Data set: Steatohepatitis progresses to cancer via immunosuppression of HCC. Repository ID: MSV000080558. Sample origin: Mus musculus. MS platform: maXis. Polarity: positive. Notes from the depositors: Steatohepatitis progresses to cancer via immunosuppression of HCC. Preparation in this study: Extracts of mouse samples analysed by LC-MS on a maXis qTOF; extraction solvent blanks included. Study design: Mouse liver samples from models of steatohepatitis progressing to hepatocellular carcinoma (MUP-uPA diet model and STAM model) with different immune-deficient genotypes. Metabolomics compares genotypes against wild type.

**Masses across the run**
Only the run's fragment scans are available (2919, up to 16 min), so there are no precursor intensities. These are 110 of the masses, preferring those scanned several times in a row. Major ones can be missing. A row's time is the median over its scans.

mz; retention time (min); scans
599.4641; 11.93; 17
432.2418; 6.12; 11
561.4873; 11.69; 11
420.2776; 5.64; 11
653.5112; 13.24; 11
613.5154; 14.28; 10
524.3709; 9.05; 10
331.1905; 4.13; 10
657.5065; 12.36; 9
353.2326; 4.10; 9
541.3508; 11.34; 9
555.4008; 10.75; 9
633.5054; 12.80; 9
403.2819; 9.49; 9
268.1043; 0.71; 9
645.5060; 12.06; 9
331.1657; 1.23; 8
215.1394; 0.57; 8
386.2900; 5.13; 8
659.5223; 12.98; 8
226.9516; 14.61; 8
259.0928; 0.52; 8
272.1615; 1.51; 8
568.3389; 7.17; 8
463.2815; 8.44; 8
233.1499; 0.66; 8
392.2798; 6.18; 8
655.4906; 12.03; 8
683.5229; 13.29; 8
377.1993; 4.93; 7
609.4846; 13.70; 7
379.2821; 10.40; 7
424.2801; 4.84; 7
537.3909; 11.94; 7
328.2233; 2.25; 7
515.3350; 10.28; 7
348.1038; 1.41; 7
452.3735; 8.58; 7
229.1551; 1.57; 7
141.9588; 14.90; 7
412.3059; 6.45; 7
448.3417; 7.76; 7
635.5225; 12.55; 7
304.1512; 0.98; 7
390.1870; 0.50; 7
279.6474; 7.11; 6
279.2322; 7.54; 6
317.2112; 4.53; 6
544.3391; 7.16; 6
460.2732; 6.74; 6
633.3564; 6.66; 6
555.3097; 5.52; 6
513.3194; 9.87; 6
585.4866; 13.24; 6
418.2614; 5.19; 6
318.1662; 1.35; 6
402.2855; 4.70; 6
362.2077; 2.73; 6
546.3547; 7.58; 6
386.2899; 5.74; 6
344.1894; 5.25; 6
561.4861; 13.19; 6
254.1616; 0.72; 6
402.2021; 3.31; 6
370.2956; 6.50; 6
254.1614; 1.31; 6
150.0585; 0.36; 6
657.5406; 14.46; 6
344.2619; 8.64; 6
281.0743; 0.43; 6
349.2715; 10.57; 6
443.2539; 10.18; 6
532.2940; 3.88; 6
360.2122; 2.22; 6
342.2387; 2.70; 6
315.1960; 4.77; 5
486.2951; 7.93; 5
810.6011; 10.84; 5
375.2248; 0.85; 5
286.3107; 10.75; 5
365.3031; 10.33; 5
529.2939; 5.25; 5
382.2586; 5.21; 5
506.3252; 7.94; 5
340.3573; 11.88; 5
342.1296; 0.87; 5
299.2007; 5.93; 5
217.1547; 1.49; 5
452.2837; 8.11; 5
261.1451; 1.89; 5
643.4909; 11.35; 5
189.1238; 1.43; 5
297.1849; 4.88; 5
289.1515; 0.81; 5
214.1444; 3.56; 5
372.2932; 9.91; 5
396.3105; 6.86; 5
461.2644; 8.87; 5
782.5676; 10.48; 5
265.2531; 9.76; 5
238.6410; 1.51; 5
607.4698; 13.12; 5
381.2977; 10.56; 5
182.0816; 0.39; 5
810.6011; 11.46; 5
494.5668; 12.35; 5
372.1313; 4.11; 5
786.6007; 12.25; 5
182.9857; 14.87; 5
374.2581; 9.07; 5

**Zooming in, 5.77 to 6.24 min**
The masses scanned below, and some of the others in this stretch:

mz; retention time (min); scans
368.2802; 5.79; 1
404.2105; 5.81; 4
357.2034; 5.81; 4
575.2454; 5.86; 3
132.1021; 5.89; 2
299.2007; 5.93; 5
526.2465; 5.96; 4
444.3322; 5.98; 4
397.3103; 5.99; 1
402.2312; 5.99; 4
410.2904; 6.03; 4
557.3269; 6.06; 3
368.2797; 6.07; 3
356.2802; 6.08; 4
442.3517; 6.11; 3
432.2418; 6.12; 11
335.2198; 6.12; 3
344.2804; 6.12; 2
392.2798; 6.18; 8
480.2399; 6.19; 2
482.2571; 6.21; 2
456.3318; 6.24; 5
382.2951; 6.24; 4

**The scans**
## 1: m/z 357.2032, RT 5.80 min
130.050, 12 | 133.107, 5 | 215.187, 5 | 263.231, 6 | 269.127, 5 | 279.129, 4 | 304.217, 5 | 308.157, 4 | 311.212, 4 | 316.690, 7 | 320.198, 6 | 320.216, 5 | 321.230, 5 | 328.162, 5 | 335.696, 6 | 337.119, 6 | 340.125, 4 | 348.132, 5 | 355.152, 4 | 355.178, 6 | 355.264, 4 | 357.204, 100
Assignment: Ion formula C20H30NaO4+; adduct and structure open. Another ion of the same compound would help confirm this.

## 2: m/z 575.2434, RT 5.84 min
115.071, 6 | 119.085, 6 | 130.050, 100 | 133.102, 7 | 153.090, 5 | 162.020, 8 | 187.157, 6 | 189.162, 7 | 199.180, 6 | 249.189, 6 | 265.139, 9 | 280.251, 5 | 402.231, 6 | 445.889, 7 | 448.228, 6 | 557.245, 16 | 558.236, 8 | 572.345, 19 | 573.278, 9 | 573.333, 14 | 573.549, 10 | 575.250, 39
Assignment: By mass alone: 133.102 C10H13+, 130.050 C5H8NO3+, 119.085 C9H11+. No confident formula. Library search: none.

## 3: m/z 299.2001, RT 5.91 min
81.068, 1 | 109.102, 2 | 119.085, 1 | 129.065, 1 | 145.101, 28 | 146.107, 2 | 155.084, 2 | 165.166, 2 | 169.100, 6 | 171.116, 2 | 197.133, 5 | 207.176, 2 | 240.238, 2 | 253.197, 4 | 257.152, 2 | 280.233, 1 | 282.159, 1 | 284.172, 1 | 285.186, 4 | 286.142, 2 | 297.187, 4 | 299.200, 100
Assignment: Ion formula C20H27O2+; adduct and structure open. (p = 0.97).
Fragment ions: 299.200: precursor; 285.186: C19H25O2+ (CH2 lost); 257.152: C17H21O2+ (C3H6 lost); 197.133: C15H17+; 171.116: C13H15+; 169.100: C13H13+; 145.101: C11H13+; 119.085: C9H11+; 109.102: C8H13+

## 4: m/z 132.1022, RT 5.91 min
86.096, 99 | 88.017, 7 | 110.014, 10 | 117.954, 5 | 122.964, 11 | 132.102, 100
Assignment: C6H14NO2+; most likely C6H13NO2 as [M+H]+. No structure assigned. (p = 0.96). Class: Carboxylic acids and derivatives.
Fragment ions: 132.102: precursor; 86.096: C5H12N+ (CH2O2 lost)

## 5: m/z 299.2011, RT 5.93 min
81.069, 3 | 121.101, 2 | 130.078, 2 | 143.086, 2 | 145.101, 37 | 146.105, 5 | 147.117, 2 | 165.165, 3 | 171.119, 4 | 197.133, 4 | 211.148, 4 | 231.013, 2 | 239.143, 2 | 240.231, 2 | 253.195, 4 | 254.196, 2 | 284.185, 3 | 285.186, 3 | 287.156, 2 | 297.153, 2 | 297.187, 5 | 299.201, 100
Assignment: Ion formula C20H27O2+; adduct and structure open. (p = 0.92).
Fragment ions: 299.201: precursor; 285.186: C19H25O2+ (CH2 lost); 253.195: C19H25+ (CH2O2 lost); 239.143: C17H19O+ (C3H8O lost); 211.148: C16H19+ (C4H8O2 lost); 197.133: C15H17+; 147.117: C11H15+; 145.101: C11H13+; 143.086: C11H11+; 121.101: C9H13+; 81.069: C6H9+

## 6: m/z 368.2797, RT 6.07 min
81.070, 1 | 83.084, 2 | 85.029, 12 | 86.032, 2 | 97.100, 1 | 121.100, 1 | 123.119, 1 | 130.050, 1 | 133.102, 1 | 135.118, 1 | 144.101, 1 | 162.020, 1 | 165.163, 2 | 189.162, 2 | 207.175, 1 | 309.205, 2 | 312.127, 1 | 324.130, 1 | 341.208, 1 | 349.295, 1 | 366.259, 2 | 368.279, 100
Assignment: CAR 14:2, C21H37NO4, [M+H]+; acylcarnitine by its class-specific fragments. The chain is known only by its carbons and double bonds.
Fragment ions: 368.279: precursor; 309.205: C18H29O4+ (C3H9N lost); 207.175: C14H23O+; 165.163: C12H21+; 130.050: C5H8NO3+; 121.100: C9H13+; 85.029: C4H5O2+; 81.070: C6H9+

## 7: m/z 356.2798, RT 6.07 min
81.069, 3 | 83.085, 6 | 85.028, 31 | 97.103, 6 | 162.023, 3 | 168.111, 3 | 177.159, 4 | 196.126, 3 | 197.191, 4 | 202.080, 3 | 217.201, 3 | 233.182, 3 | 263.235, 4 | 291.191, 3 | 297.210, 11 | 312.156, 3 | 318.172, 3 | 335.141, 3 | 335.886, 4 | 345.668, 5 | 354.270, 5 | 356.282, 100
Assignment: Ion formula C20H38NO4+; adduct and structure open. (p = 0.98). Class: Fatty Acyls.
Fragment ions: 356.282: precursor; 263.235: C18H31O+ (C2H7NO3 lost); 197.191: C13H25O+; 85.028: C4H5O2+; 83.085: C6H11+; 81.069: C6H9+

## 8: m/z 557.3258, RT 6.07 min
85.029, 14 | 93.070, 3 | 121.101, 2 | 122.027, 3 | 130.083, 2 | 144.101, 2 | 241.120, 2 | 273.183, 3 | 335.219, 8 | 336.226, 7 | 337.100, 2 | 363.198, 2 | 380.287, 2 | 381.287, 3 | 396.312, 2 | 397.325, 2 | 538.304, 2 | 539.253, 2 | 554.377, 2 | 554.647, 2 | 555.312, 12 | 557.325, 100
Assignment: By mass alone: 121.101 C9H13+, 93.070 C7H9+, 85.029 C4H5O2+. No confident formula. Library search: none.

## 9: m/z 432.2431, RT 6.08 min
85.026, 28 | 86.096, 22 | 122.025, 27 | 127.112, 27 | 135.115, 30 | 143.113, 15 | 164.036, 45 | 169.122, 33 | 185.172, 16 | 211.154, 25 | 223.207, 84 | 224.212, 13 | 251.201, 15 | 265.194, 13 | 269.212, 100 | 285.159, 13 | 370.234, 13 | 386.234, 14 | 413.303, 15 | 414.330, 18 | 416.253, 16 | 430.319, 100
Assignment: Ion formula C21H38NO6S+; adduct and structure open. A better scan would help confirm this.

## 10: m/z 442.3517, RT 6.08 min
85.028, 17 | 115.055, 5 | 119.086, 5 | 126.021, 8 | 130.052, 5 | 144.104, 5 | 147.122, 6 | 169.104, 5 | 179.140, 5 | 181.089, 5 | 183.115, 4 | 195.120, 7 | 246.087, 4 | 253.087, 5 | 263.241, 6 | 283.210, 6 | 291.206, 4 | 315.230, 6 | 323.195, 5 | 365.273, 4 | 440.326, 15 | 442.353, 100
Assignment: Best ion formula, uncertain: C25H48NO5+. A better scan would help confirm this.

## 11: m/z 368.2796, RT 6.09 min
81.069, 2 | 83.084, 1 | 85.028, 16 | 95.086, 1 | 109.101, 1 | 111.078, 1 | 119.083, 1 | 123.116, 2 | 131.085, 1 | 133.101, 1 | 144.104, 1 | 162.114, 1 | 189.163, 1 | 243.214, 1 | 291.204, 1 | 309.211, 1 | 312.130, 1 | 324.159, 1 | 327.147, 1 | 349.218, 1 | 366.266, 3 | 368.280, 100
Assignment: Ion formula C21H38NO4+; adduct and structure open. (p = 1.00). Class: Fatty Acyls.
Fragment ions: 368.280: precursor; 189.163: C14H21+; 133.101: C10H13+; 123.116: C9H15+; 109.101: C8H13+; 95.086: C7H11+; 85.028: C4H5O2+; 81.069: C6H9+

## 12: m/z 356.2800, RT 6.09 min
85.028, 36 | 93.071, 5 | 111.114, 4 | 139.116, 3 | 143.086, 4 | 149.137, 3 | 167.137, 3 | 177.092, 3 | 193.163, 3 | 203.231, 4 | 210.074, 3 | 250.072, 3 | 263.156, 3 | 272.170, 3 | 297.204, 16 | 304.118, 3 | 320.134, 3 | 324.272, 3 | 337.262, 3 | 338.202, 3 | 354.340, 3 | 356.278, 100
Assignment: Ion formula C20H38NO4+; adduct and structure open. (p = 0.94). Class: Fatty Acyls.
Fragment ions: 356.278: precursor; 297.204: C17H29O4+ (C3H9N lost); 177.092: C11H13O2+; 143.086: C11H11+; 93.071: C7H9+; 85.028: C4H5O2+

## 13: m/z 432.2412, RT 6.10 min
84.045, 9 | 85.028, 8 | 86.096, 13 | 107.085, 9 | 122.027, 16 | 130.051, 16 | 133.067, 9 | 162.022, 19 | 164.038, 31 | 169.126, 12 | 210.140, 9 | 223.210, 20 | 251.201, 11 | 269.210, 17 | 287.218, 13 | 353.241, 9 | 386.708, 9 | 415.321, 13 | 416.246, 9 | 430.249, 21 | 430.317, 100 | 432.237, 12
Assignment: Best ion formula, uncertain: C21H38NO6S+. Some main peaks are unassigned, so the spectrum may be mixed.

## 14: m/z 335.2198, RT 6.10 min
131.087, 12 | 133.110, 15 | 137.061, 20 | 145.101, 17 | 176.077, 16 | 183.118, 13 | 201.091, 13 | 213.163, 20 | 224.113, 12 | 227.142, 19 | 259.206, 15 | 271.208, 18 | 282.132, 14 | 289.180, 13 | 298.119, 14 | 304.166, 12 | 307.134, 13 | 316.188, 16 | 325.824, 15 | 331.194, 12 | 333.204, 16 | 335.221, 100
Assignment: Best ion formula, uncertain: C20H31O4+. May be an in-source fragment.

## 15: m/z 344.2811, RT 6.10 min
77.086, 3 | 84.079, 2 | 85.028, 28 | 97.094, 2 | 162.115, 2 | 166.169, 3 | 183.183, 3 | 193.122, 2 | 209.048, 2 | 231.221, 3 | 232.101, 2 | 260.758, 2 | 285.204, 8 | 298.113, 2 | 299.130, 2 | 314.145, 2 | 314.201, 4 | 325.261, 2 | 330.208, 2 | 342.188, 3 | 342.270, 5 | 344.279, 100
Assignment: Best ion formula, uncertain: C19H38NO4+. (p = 0.69). Class: Fatty Acyls.
Fragment ions: 344.279: precursor; 285.204: C16H29O4+ (C3H9N lost); 85.028: C4H5O2+

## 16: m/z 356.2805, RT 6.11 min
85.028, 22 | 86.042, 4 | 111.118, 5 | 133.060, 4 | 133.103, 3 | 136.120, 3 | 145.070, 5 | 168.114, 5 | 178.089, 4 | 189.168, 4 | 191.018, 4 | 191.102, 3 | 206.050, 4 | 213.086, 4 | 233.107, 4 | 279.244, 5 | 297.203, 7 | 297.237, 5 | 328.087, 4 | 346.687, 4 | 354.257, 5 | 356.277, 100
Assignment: Best ion formula, uncertain: C20H38NO4+.

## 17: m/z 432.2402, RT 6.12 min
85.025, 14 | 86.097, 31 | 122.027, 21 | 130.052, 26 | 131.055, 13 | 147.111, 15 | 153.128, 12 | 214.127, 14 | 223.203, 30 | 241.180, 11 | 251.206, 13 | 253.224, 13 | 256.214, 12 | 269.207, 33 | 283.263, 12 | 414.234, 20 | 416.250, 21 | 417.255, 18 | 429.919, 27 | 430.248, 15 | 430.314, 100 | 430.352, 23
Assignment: Ion formula C21H38NO6S+; adduct and structure open. A better scan would help confirm this.

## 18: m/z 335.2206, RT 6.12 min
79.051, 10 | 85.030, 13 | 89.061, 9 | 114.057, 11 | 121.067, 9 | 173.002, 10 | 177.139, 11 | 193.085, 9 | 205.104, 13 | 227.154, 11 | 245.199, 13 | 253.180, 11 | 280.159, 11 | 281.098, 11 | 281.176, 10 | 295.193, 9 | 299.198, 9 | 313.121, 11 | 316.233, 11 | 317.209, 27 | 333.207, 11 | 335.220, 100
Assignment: Best ion formula, uncertain: C20H31O4+. May be an in-source fragment.

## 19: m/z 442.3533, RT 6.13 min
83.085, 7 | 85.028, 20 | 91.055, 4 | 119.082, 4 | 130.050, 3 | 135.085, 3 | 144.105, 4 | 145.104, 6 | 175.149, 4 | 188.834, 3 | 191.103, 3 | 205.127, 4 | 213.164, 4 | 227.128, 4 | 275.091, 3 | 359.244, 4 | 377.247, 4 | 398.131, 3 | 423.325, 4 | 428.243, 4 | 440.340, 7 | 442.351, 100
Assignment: Best ion formula, uncertain: C25H48NO5+.

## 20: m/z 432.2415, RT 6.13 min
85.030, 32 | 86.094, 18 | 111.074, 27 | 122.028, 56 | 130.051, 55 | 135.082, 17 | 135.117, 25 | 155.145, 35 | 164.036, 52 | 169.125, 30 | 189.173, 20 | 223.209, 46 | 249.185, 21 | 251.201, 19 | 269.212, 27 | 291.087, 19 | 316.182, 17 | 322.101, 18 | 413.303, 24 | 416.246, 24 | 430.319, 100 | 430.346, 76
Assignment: Best ion formula, uncertain: C21H38NO6S+.

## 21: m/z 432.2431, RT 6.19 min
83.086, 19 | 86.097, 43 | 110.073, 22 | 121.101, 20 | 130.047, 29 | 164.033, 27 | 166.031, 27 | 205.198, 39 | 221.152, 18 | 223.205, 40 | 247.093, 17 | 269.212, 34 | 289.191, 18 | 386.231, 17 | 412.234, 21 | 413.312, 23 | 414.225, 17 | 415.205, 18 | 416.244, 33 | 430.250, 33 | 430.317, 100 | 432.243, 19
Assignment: Best ion formula, uncertain: C21H38NO6S+. A better scan would help confirm this.

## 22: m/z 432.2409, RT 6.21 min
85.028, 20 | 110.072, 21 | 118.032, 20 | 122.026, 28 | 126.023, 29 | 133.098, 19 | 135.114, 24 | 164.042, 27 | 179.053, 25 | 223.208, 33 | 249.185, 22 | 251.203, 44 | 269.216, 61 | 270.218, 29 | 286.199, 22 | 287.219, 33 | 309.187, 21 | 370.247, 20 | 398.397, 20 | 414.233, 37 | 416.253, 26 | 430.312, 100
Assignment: Best ion formula, uncertain: C21H38NO6S+.

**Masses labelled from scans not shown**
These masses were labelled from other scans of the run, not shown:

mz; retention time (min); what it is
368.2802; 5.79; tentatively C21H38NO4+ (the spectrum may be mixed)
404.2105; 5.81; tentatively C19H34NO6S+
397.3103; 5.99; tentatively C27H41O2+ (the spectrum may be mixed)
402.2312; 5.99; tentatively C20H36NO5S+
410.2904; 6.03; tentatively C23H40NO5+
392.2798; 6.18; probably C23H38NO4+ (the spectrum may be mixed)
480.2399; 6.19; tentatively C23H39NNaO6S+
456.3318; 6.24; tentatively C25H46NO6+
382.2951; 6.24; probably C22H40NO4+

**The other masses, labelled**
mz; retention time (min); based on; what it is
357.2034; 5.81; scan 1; probably C20H30NaO4+
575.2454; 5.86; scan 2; no label
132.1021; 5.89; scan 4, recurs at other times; probably C6H13NO2 [M+H]+ (perhaps background, or a peak's tail)
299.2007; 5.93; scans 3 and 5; C20H27O2+
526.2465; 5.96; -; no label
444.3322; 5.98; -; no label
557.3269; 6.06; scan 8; no label
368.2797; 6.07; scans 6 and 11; CAR 14:2, C21H37NO4 [M+H]+
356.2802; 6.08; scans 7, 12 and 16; C20H38NO4+
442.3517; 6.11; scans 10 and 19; tentatively C25H48NO5+
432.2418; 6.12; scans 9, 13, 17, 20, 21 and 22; probably C21H38NO6S+
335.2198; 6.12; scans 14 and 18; tentatively C20H31O4+
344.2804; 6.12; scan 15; tentatively C19H38NO4+
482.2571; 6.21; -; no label